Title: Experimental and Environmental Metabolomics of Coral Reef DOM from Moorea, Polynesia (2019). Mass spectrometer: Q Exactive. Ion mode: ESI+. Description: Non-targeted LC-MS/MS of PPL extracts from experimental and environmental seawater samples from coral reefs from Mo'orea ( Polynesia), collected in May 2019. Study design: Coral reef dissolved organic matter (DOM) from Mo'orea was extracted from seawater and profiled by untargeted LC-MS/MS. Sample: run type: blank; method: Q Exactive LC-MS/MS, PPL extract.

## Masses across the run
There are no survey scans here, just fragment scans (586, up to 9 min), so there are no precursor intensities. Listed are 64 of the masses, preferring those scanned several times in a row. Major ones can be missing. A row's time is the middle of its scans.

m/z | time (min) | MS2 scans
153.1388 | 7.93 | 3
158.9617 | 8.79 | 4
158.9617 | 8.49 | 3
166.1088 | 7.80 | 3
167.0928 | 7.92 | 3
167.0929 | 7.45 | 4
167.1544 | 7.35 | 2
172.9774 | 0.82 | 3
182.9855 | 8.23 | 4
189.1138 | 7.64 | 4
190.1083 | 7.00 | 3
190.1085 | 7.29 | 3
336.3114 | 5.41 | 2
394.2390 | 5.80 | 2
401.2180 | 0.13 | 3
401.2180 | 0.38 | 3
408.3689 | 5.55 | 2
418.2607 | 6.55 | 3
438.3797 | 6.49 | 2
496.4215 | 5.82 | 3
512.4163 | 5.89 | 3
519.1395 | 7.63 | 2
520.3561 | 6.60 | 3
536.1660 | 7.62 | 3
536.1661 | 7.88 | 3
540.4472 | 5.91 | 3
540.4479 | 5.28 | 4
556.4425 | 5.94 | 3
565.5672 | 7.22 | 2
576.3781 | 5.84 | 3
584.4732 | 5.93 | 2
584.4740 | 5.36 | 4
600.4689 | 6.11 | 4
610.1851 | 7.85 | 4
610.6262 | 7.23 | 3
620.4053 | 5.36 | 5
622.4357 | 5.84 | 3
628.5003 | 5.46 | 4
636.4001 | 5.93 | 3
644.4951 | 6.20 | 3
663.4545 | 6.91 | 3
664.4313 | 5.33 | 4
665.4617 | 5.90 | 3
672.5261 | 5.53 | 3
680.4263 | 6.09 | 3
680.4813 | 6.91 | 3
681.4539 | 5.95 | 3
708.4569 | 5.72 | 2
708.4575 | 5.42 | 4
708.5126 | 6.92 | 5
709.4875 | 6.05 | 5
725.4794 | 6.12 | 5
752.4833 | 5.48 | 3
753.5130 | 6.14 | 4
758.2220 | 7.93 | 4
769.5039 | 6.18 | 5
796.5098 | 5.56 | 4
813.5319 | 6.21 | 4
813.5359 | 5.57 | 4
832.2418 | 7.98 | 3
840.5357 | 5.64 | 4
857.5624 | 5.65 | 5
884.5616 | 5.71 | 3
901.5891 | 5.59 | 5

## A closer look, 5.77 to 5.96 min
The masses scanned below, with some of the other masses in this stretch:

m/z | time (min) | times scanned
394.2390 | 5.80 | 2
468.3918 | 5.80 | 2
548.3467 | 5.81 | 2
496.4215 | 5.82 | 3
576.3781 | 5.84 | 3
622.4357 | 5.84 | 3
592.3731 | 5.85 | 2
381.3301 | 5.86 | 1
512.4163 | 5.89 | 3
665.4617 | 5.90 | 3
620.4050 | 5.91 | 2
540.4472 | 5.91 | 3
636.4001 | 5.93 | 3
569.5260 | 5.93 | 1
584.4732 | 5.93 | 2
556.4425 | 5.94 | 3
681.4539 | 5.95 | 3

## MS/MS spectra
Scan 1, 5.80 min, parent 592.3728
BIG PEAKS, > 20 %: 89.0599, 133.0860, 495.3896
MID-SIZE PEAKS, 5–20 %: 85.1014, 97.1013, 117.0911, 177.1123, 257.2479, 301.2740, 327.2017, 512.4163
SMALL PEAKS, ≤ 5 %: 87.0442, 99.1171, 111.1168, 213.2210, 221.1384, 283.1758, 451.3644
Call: Tentatively CCCCCCCCCCCCOCCOCCOCCOCCOCCOCCOCCOS(=O)(=O)O or a related isomer (C26H54O11S, [M+NH4]+). Class: Organic sulfuric acids and derivatives.
Assigned peaks:
85.1014 C6H13+
89.0599 C4H9O2+
97.1013 C7H13+
117.0911 C6H13O2+
257.2479 C16H33O2+
301.2740 C18H37O3+
327.2017 C14H31O8+
495.3896 C26H55O8+ loss of H3NO3S

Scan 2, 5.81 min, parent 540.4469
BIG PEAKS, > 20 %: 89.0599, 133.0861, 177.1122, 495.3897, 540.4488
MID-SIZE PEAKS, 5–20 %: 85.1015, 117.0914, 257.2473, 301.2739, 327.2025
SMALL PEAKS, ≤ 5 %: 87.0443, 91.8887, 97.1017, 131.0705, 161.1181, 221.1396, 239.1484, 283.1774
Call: Tentatively CCCCCCCCCCCCCCOCCOCCOCCOCCOCCOCCOCCO or a related isomer (C28H58O8, [M+NH4]+). Class: Organooxygen compounds.
Assigned peaks:
85.1015 C6H13+
97.1017 C7H13+
117.0914 C6H13O2+
257.2473 C16H33O2+
327.2025 C14H31O8+
495.3897 C26H55O8+ loss of C2H7N
540.4488 C28H62NO8+ precursor

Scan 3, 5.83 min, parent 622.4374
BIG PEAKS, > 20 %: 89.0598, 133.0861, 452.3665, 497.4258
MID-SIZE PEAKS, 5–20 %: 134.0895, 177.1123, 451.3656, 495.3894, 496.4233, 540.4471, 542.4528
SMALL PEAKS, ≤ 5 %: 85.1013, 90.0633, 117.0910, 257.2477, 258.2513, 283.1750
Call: Small ions: 89.0598 C4H9O2+. Possible markers: 89.0598 (polyethylene glycol unit).

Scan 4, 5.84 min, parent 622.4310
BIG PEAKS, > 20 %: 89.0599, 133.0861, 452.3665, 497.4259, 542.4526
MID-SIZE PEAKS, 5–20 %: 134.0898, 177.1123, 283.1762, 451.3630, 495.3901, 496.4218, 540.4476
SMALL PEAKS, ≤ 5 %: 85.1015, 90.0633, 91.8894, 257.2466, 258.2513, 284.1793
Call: Small ions: 89.0599 C4H9O2+. Possible markers: 89.0599 (polyethylene glycol unit).

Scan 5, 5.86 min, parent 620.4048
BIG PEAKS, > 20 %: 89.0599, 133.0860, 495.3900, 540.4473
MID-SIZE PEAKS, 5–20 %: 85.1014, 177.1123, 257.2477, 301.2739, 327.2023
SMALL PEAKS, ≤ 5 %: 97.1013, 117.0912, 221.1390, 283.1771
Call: Ion formula C28H62NO11S+; adduct and structure open. Class: Organic sulfuric acids and derivatives. This scan alone may not settle the call.
Assigned peaks:
85.1014 C6H13+
89.0599 C4H9O2+
257.2477 C16H33O2+
301.2739 C18H37O3+
327.2023 C14H31O8+
495.3900 C26H55O8+ loss of C2H7NO3S

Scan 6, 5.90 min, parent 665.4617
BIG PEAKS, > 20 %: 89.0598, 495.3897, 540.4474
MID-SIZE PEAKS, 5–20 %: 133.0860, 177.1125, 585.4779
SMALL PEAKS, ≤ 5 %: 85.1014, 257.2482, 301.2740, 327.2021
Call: Small ions: 89.0598 C4H9O2+. Possible markers: 89.0598 (polyethylene glycol unit).

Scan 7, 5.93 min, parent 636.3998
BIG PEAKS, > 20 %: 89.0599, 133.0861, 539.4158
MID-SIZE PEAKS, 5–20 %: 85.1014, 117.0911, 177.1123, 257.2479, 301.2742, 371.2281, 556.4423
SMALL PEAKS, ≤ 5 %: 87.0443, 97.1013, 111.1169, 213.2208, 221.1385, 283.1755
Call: [M+NH4]+ of C28H58O12S; probably CCCCCCCCCCCCOCCOCCOCCOCCOCCOCCOCCOCCOS(=O)(=O)O or a near isomer. Class: Organic sulfuric acids and derivatives.
Assigned peaks:
85.1014 C6H13+
87.0443 C4H7O2+
89.0599 C4H9O2+
97.1013 C7H13+
117.0911 C6H13O2+
257.2479 C16H33O2+
301.2742 C18H37O3+
371.2281 C16H35O9+
539.4158 C28H59O9+ loss of H3NO3S

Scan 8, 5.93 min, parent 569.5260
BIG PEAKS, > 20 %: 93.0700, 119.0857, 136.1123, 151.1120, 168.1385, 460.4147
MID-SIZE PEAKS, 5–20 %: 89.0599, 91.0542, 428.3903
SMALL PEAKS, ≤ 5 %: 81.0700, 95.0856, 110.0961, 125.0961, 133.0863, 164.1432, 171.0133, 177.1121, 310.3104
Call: Tentative formulas, best first: C34H69N2O4+, score 0.51. If C34H69N2O4+: peaks explained: 310.3104 C20H40NO+, 168.1385 C10H18NO+, 151.1120 C10H15O+, 136.1123 C9H14N+, 125.0961 C8H13O+, 119.0857 C9H11+, 93.0700 C7H9+, 91.0542 C7H7+.

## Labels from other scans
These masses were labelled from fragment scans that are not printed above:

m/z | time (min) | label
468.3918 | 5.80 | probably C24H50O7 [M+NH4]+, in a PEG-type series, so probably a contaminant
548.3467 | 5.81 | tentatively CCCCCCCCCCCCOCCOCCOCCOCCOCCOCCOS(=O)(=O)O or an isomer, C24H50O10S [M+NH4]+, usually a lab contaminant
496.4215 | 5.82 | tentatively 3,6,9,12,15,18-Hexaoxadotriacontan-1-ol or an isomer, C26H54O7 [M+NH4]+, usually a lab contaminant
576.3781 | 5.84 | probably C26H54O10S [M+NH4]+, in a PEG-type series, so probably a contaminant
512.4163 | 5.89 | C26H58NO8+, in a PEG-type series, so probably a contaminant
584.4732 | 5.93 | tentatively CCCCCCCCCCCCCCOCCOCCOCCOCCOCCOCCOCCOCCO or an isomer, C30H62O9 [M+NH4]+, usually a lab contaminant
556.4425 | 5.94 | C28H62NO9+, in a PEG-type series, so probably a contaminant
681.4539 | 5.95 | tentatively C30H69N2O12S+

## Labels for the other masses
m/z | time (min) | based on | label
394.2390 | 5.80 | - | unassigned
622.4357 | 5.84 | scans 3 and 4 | unassigned
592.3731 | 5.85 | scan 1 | tentatively CCCCCCCCCCCCOCCOCCOCCOCCOCCOCCOCCOS(=O)(=O)O or an isomer, C26H54O11S [M+NH4]+, usually a lab contaminant
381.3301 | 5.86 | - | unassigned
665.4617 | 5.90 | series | probably an ethoxylated polymer, one of a series with steps of C2H4O
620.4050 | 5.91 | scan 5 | probably C28H62NO11S+, in a PEG-type series, so probably a contaminant
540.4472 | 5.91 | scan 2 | tentatively CCCCCCCCCCCCCCOCCOCCOCCOCCOCCOCCOCCO or an isomer, C28H58O8 [M+NH4]+, usually a lab contaminant
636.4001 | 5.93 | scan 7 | likely CCCCCCCCCCCCOCCOCCOCCOCCOCCOCCOCCOCCOS(=O)(=O)O or an isomer, C28H58O12S [M+NH4]+, usually a lab contaminant
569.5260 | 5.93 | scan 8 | unassigned